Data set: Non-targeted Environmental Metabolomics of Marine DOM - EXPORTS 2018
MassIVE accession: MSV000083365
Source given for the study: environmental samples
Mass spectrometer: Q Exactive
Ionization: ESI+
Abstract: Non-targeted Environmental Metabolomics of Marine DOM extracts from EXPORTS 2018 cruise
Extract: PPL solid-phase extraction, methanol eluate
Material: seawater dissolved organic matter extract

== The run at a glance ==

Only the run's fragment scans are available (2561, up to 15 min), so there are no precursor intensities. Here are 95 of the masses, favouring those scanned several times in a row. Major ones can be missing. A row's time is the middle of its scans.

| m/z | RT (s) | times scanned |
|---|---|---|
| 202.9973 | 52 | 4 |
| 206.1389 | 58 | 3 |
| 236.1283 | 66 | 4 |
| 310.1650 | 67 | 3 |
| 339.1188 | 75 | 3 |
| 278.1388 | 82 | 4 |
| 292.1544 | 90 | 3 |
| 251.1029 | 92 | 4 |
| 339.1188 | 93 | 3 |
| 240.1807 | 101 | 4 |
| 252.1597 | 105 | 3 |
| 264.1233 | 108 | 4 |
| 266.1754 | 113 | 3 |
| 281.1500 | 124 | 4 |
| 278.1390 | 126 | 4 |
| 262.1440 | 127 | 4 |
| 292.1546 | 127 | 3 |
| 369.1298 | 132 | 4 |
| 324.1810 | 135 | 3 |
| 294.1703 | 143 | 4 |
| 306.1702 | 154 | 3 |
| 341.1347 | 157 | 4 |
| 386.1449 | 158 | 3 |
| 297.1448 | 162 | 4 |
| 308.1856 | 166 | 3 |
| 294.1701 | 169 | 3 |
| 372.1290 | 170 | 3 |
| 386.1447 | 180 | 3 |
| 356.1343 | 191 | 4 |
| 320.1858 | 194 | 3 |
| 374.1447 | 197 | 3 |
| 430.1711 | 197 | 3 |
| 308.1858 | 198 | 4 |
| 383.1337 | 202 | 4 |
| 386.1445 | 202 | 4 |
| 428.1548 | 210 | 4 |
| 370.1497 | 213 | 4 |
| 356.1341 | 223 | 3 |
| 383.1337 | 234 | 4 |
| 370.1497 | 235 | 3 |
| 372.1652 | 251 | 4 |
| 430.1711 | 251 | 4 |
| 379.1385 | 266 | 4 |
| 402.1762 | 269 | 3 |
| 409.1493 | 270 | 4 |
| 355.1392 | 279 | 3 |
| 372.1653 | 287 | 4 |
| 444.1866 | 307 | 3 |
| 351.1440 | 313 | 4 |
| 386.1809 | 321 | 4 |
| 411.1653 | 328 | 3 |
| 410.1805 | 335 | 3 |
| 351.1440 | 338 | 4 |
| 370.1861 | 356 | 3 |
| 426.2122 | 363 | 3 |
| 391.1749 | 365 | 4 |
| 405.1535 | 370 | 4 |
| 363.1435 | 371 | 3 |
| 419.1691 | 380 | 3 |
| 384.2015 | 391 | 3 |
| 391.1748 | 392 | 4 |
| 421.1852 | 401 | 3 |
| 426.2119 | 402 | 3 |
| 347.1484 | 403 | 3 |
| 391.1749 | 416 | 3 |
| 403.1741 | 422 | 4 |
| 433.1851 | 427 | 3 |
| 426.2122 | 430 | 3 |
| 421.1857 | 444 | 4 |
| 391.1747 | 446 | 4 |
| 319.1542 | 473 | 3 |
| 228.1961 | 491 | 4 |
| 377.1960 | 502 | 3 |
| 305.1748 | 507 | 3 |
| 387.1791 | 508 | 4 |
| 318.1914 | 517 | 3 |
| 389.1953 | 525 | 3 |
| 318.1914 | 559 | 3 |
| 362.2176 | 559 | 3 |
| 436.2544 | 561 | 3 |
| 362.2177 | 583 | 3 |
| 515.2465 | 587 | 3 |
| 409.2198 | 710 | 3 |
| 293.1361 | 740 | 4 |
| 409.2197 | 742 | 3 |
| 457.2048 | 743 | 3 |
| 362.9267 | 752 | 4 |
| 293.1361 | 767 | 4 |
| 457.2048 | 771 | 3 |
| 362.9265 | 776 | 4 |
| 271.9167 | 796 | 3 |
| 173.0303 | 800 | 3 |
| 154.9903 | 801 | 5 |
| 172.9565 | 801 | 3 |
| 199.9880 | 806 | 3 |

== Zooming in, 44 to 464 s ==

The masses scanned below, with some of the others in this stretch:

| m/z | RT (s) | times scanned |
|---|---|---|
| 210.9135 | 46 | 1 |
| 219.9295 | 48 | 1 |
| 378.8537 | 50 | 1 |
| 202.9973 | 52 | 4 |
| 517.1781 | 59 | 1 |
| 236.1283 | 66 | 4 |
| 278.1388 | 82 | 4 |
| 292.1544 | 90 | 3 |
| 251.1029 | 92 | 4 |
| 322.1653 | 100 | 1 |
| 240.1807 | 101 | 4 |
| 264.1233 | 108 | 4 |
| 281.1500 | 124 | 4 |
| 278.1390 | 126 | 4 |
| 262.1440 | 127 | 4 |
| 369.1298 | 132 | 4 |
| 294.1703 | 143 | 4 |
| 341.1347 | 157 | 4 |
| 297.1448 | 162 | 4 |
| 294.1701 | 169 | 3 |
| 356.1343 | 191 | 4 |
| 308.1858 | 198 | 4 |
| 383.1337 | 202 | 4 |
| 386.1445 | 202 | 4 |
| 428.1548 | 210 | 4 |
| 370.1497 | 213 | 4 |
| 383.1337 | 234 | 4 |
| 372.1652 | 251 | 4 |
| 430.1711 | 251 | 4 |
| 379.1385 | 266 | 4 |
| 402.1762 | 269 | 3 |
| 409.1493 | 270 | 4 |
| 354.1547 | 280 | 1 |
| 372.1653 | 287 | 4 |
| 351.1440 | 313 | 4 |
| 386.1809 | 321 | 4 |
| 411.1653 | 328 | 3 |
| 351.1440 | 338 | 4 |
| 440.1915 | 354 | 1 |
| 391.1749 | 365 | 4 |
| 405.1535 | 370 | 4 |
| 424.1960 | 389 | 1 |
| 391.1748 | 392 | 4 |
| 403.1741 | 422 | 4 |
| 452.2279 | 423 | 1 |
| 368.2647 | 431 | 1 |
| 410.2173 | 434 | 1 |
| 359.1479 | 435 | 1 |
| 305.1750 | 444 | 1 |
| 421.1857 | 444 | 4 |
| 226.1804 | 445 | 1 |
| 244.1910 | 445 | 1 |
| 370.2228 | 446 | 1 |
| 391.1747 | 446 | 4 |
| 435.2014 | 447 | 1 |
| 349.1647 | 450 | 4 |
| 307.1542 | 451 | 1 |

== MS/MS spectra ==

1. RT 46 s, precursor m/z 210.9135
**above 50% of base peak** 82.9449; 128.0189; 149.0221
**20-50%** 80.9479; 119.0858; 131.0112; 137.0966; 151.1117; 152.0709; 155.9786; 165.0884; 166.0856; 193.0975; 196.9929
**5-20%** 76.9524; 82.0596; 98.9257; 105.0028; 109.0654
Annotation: Unknown.

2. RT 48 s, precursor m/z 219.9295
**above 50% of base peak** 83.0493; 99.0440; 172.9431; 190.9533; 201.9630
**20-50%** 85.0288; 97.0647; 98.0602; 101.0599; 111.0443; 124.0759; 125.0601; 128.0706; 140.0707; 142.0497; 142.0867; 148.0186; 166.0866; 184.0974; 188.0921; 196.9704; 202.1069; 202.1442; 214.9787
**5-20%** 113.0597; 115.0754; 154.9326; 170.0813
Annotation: No annotation.

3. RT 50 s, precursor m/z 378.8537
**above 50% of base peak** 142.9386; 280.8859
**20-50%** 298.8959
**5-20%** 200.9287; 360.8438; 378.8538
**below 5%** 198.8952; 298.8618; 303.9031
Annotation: Likely inorganic or metal-containing ion.

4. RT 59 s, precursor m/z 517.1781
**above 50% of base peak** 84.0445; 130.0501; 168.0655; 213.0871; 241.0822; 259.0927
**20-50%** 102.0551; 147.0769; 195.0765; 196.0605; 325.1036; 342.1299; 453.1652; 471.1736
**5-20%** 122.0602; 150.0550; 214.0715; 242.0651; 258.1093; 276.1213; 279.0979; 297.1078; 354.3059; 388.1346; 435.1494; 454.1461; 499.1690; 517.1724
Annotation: Tentative composition C20H29N4O12+. Class: Carboxylic acids and derivatives.
Fragment ions:
- 517.1724 C20H29N4O12+ (precursor)
- 499.1690 C20H27N4O11+
- 471.1736 C19H27N4O10+
- 454.1461 C19H24N3O10+
- 435.1494 C18H27O12+
- 388.1346 C15H22N3O9+
- 342.1299 C14H20N3O7+
- 325.1036 C14H17N2O7+
- 297.1078 C13H17N2O6+
- 279.0979 C13H15N2O5+
- 259.0927 C10H15N2O6+
- 258.1093 C10H16N3O5+
- 241.0822 C10H13N2O5+
- 214.0715 C9H12NO5+
- 213.0871 C9H13N2O4+
- 196.0605 C9H10NO4+
- 195.0765 C9H11N2O3+
- 168.0655 C8H10NO3+
- 150.0550 C8H8NO2+
- 147.0769 C5H11N2O3+
- 130.0501 C5H8NO3+
- 122.0602 C7H8NO+
- 102.0551 C4H8NO2+
- 84.0445 C4H6NO+

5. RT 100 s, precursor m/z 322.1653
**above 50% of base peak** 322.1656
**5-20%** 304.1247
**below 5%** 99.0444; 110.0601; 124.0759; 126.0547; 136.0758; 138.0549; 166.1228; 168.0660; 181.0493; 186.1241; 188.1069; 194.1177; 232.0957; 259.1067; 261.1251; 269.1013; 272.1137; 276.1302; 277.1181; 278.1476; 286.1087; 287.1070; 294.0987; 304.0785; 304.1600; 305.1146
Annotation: Low-mass fragments fit 168.0660 C8H10NO3+, 166.1228 C10H16NO+, 138.0549 C7H8NO2+, 136.0758 C8H10NO+, 126.0547 C6H8NO2+, 124.0759 C7H10NO+, 110.0601 C6H8NO+, 99.0444 C5H7O2+.

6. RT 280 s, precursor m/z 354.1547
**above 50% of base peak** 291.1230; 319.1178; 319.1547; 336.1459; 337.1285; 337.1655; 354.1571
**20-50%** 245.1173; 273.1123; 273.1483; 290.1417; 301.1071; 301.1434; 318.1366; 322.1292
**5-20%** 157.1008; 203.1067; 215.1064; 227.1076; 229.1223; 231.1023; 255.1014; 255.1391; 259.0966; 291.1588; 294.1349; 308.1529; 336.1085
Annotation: Losses from the precursor: NH3 to 337.1285, CH4O to 322.1292, H2O + NH3 to 319.1178. Low-mass fragments fit 157.1008 C12H13+.

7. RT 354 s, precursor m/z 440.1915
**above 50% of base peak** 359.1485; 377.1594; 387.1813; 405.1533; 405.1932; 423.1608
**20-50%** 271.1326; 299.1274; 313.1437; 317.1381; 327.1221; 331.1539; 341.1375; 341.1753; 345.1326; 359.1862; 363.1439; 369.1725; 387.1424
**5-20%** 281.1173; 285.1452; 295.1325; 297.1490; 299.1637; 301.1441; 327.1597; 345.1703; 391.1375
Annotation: Ion C21H30NO9+, likely [M+NH4]+ of C21H26O9; structure open.
Fragment ions:
- 405.1533 C21H25O8+
- 377.1594 C20H25O7+
- 363.1439 C19H23O7+
- 359.1485 C20H23O6+
- 345.1703 C20H25O5+
- 345.1326 C19H21O6+
- 341.1375 C20H21O5+
- 331.1539 C19H23O5+
- 327.1597 C20H23O4+
- 327.1221 C19H19O5+
- 317.1381 C18H21O5+
- 313.1437 C19H21O4+
- 301.1441 C18H21O4+
- 299.1637 C19H23O3+
- 299.1274 C18H19O4+
- 297.1490 C19H21O3+
- 295.1325 C19H19O3+
- 281.1173 C18H17O3+
- 271.1326 C17H19O3+

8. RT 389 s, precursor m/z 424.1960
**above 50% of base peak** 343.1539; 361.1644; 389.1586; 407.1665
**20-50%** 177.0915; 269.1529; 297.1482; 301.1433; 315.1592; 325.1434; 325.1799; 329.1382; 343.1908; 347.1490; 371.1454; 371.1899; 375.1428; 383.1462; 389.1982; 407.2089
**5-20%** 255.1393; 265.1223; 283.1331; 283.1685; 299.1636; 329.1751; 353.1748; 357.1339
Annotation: Ion C21H30NO8+, likely [M+NH4]+ of C21H26O8; structure open.
Fragment ions:
- 389.1586 C21H25O7+
- 375.1428 C20H23O7+
- 361.1644 C20H25O6+
- 357.1339 C20H21O6+
- 347.1490 C19H23O6+
- 343.1539 C20H23O5+
- 329.1751 C20H25O4+
- 329.1382 C19H21O5+
- 325.1434 C20H21O4+
- 315.1592 C19H23O4+
- 301.1433 C18H21O4+
- 299.1636 C19H23O3+
- 297.1482 C19H21O3+
- 283.1685 C19H23O2+
- 283.1331 C18H19O3+
- 269.1529 C18H21O2+
- 265.1223 C18H17O2+
- 177.0915 C11H13O2+

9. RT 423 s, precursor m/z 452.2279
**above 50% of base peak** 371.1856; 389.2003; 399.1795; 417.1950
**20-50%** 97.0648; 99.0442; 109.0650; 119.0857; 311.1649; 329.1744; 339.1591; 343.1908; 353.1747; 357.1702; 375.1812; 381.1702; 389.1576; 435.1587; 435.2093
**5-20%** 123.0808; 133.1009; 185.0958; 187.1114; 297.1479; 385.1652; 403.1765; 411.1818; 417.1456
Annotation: Ion C23H34NO8+, likely [M+NH4]+ of C23H30O8; structure open.
Fragment ions:
- 403.1765 C22H27O7+
- 399.1795 C23H27O6+
- 385.1652 C22H25O6+
- 381.1702 C23H25O5+
- 375.1812 C21H27O6+
- 371.1856 C22H27O5+
- 357.1702 C21H25O5+
- 353.1747 C22H25O4+
- 343.1908 C21H27O4+
- 339.1591 C21H23O4+
- 329.1744 C20H25O4+
- 311.1649 C20H23O3+
- 187.1114 C13H15O+
- 185.0958 C13H13O+
- 133.1009 C10H13+
- 119.0857 C9H11+
- 109.0650 C7H9O+
- 99.0442 C5H7O2+
- 97.0648 C6H9O+

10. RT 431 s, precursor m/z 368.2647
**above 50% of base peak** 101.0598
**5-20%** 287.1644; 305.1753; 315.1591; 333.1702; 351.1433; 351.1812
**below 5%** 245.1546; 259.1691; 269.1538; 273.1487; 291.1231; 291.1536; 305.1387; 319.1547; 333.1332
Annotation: Ion C17H38NO7+, likely [M+NH4]+ of C17H34O7; structure open.
Fragment ions:
- 101.0598 C5H9O2+

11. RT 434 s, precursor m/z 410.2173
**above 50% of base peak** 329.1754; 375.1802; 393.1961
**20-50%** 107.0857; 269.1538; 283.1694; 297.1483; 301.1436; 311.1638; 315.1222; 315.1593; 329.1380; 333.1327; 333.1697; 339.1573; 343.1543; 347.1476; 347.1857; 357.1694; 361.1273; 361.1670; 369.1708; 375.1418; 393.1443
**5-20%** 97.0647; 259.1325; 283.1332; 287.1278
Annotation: Ion C21H32NO7+, likely [M+NH4]+ of C21H28O7; structure open.
Fragment ions:
- 375.1802 C21H27O6+
- 357.1694 C21H25O5+
- 347.1857 C20H27O5+
- 343.1543 C20H23O5+
- 333.1697 C19H25O5+
- 333.1327 C18H21O6+
- 329.1754 C20H25O4+
- 329.1380 C19H21O5+
- 315.1593 C19H23O4+
- 315.1222 C18H19O5+
- 311.1638 C20H23O3+
- 301.1436 C18H21O4+
- 297.1483 C19H21O3+
- 283.1694 C19H23O2+
- 283.1332 C18H19O3+
- 269.1538 C18H21O2+
- 259.1325 C16H19O3+
- 107.0857 C8H11+
- 97.0647 C6H9O+

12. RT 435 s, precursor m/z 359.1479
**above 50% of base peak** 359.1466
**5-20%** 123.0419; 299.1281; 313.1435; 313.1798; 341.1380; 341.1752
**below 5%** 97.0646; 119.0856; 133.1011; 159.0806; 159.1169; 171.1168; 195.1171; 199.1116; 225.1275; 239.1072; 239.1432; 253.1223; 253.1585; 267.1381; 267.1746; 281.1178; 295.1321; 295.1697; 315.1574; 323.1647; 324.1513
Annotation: Losses from the precursor: H2O to 341.1380, CO2 to 315.1574, CH2O2 to 313.1435, CH2O2 + H2O to 295.1321. Low-mass fragments fit 171.1168 C13H15+, 159.1169 C12H15+, 133.1011 C10H13+, 119.0856 C9H11+, 97.0646 C6H9O+.

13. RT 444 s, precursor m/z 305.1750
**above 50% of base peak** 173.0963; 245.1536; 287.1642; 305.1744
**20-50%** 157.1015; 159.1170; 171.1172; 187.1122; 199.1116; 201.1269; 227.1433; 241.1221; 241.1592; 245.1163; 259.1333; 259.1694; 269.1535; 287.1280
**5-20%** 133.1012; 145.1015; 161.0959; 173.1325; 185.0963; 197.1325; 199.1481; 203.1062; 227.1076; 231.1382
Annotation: The ion is C18H25O4+.
Fragment ions:
- 305.1744 C18H25O4+ (precursor)
- 287.1642 C18H23O3+
- 269.1535 C18H21O2+
- 259.1694 C17H23O2+
- 259.1333 C16H19O3+
- 245.1536 C16H21O2+
- 245.1163 C15H17O3+
- 241.1592 C17H21O+
- 241.1221 C16H17O2+
- 231.1382 C15H19O2+
- 227.1433 C16H19O+
- 227.1076 C15H15O2+
- 203.1062 C13H15O2+
- 201.1269 C14H17O+
- 199.1481 C15H19+
- 199.1116 C14H15O+
- 197.1325 C15H17+
- 187.1122 C13H15O+
- 185.0963 C13H13O+
- 173.1325 C13H17+
- 173.0963 C12H13O+
- 171.1172 C13H15+
- 161.0959 C11H13O+
- 159.1170 C12H15+
- 157.1015 C12H13+
- 145.1015 C11H13+
- 133.1012 C10H13+

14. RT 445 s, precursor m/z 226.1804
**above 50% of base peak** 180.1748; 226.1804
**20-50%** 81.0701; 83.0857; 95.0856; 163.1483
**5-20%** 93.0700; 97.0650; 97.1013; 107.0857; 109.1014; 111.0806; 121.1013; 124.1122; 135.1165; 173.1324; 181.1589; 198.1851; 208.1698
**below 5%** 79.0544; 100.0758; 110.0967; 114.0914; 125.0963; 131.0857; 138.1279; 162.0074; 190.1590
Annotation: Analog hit: Brassylic acid | O=C(O)CCCCCCCCCCCC(=O)O | [M+H-H2O]+ | delta -0.9840 | +HN -O. 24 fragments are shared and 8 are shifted. Ion formula C13H24NO2+. Most simply O replaced by NH (such as acid to amide), position undetermined. The scaffold is a hypothesis.
Fragment ions:
- 226.1804 C13H24NO2+ (precursor)
- 208.1698 C13H22NO+
- 190.1590 C13H20N+
- 181.1589 C12H21O+
- 180.1748 C12H22N+
- 173.1324 C13H17+
- 163.1483 C12H19+
- 138.1279 C9H16N+
- 135.1165 C10H15+
- 131.0857 C10H11+
- 125.0963 C8H13O+
- 124.1122 C8H14N+
- 121.1013 C9H13+
- 114.0914 C6H12NO+
- 111.0806 C7H11O+
- 110.0967 C7H12N+
- 109.1014 C8H13+
- 107.0857 C8H11+
- 100.0758 C5H10NO+
- 97.1013 C7H13+
- 97.0650 C6H9O+
- 95.0856 C7H11+
- 93.0700 C7H9+
- 83.0857 C6H11+
- 81.0701 C6H9+
- 79.0544 C6H7+

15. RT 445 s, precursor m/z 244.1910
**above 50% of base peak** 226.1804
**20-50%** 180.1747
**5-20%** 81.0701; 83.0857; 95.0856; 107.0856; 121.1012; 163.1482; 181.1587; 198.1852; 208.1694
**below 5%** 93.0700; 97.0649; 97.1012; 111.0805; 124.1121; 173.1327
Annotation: Ion C13H26NO3+, likely [M+H]+ of C13H25NO3; structure open. Class: Fatty Acyls.
Ranked candidates for C13H25NO3 [M+H]+:
- 13-amino-13-oxotridecanoic acid, NC(=O)CCCCCCCCCCCC(=O)O (in silico): 0.21
- not listed: 0.79
Fragment ions:
- 226.1804 C13H24NO2+
- 208.1694 C13H22NO+
- 198.1852 C12H24NO+
- 181.1587 C12H21O+
- 180.1747 C12H22N+
- 173.1327 C13H17+
- 163.1482 C12H19+
- 121.1012 C9H13+
- 107.0856 C8H11+
- 97.1012 C7H13+
- 95.0856 C7H11+
- 83.0857 C6H11+
- 81.0701 C6H9+

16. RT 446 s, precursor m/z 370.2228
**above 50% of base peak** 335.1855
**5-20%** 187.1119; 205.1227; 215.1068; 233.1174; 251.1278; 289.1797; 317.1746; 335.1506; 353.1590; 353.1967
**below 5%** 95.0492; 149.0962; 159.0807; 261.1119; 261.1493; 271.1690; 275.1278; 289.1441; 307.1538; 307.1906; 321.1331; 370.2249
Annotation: Ion C19H32NO6+, likely [M+NH4]+ of C19H28O6; structure open.
Fragment ions:
- 370.2249 C19H32NO6+ (precursor)
- 353.1967 C19H29O6+
- 335.1855 C19H27O5+
- 317.1746 C19H25O4+
- 307.1538 C17H23O5+
- 289.1797 C18H25O3+
- 251.1278 C14H19O4+
- 205.1227 C13H17O2+
- 187.1119 C13H15O+

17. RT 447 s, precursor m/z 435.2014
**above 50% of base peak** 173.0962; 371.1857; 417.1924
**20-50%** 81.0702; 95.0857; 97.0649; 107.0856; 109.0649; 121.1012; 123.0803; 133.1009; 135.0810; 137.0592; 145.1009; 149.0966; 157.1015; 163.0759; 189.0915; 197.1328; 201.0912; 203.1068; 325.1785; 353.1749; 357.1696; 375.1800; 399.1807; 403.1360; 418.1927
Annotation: Ion C23H31O8+, likely [M+H]+ of C23H30O8; structure open.
Fragment ions:
- 417.1924 C23H29O7+
- 399.1807 C23H27O6+
- 375.1800 C21H27O6+
- 371.1857 C22H27O5+
- 357.1696 C21H25O5+
- 353.1749 C22H25O4+
- 203.1068 C13H15O2+
- 201.0912 C13H13O2+
- 197.1328 C15H17+
- 189.0915 C12H13O2+
- 173.0962 C12H13O+
- 163.0759 C10H11O2+
- 157.1015 C12H13+
- 149.0966 C10H13O+
- 145.1009 C11H13+
- 137.0592 C8H9O2+
- 135.0810 C9H11O+
- 133.1009 C10H13+
- 121.1012 C9H13+
- 109.0649 C7H9O+
- 107.0856 C8H11+
- 97.0649 C6H9O+
- 95.0857 C7H11+
- 81.0702 C6H9+

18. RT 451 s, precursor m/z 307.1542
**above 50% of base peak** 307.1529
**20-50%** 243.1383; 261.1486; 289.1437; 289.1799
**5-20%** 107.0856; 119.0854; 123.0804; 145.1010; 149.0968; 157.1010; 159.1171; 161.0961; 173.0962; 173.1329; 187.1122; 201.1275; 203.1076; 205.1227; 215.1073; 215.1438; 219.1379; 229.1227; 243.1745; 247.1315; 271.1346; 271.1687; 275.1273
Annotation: Ion C17H23O5+, likely [M+H]+ of C17H22O5; structure open.
Fragment ions:
- 307.1529 C17H23O5+ (precursor)
- 289.1437 C17H21O4+
- 275.1273 C16H19O4+
- 261.1486 C16H21O3+
- 243.1383 C16H19O2+
- 229.1227 C15H17O2+
- 219.1379 C14H19O2+
- 215.1438 C15H19O+
- 215.1073 C14H15O2+
- 205.1227 C13H17O2+
- 203.1076 C13H15O2+
- 201.1275 C14H17O+
- 187.1122 C13H15O+
- 173.1329 C13H17+
- 173.0962 C12H13O+
- 161.0961 C11H13O+
- 159.1171 C12H15+
- 157.1010 C12H13+
- 149.0968 C10H13O+
- 145.1010 C11H13+
- 119.0854 C9H11+
- 107.0856 C8H11+

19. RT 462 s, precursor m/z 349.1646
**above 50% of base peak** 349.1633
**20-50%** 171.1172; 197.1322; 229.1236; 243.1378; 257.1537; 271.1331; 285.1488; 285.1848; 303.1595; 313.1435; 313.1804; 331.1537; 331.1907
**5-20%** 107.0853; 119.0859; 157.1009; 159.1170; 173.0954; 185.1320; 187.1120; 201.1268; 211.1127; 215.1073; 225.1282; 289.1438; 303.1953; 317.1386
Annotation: Ion C19H25O6+, likely [M+H]+ of C19H24O6; structure open.
Fragment ions:
- 349.1633 C19H25O6+ (precursor)
- 331.1537 C19H23O5+
- 317.1386 C18H21O5+
- 313.1435 C19H21O4+
- 303.1595 C18H23O4+
- 289.1438 C17H21O4+
- 285.1488 C18H21O3+
- 271.1331 C17H19O3+
- 257.1537 C17H21O2+
- 243.1378 C16H19O2+
- 225.1282 C16H17O+
- 215.1073 C14H15O2+
- 211.1127 C15H15O+
- 201.1268 C14H17O+
- 197.1322 C15H17+
- 187.1120 C13H15O+
- 185.1320 C14H17+
- 173.0954 C12H13O+
- 171.1172 C13H15+
- 159.1170 C12H15+
- 157.1009 C12H13+
- 119.0859 C9H11+
- 107.0853 C8H11+

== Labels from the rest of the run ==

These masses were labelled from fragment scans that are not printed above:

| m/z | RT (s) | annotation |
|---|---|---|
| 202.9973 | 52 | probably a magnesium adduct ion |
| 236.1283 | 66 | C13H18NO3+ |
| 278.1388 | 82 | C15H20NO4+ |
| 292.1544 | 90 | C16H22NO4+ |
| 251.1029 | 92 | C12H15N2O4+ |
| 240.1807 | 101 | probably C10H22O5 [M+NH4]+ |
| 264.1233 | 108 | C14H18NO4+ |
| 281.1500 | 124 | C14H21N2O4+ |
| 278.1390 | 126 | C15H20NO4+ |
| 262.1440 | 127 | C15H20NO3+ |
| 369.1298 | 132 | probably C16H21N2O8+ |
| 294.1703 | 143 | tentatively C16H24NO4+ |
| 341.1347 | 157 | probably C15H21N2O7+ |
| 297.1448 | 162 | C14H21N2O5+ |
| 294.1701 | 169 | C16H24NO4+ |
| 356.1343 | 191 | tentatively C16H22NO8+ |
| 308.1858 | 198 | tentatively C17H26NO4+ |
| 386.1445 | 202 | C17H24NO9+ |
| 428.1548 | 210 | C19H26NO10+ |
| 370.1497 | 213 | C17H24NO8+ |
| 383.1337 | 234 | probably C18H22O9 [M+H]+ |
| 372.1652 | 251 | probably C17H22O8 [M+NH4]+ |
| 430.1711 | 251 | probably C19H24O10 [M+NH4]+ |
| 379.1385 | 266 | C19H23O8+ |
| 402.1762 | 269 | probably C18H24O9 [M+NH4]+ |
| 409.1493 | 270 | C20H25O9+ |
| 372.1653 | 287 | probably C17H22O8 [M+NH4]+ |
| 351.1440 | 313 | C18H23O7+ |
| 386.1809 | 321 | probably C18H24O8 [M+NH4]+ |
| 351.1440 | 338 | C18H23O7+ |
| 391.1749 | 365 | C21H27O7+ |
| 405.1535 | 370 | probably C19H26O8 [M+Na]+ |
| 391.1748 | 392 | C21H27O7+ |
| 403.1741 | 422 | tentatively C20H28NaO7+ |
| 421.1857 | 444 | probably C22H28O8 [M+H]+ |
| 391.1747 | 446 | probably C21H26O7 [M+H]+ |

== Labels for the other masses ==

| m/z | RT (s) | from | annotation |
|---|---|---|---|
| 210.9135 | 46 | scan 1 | unlabelled |
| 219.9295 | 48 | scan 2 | unlabelled |
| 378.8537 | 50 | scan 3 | probably an inorganic or metal-containing ion |
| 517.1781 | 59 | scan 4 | tentatively C20H29N4O12+ |
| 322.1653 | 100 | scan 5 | unlabelled |
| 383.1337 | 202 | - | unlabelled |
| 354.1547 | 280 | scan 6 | unlabelled |
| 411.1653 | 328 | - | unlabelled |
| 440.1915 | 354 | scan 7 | probably C21H26O9 [M+NH4]+ |
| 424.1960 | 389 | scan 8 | probably C21H26O8 [M+NH4]+ |
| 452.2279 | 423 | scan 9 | probably C23H30O8 [M+NH4]+ |
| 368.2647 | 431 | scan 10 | probably C17H34O7 [M+NH4]+ |
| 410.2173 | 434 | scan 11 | probably C21H28O7 [M+NH4]+ |
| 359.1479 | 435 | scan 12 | unlabelled |
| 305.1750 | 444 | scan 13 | C18H25O4+ |
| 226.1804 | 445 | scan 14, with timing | probably [M+H-H2O]+ of the molecule that gives 244.1910 (C13H25NO3) |
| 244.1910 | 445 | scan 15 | probably C13H25NO3 [M+H]+ |
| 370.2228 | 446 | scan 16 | probably C19H28O6 [M+NH4]+ |
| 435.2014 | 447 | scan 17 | probably C23H30O8 [M+H]+ |
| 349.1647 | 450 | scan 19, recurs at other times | probably C19H24O6 [M+H]+ (perhaps background, or a peak's tail) |
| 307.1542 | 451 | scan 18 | probably C17H22O5 [M+H]+ |

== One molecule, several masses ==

- At 445 s, 2 masses probably come from one molecule, C13H25NO3: 244.1910 [M+H]+ and 226.1804 [M+H-H2O]+.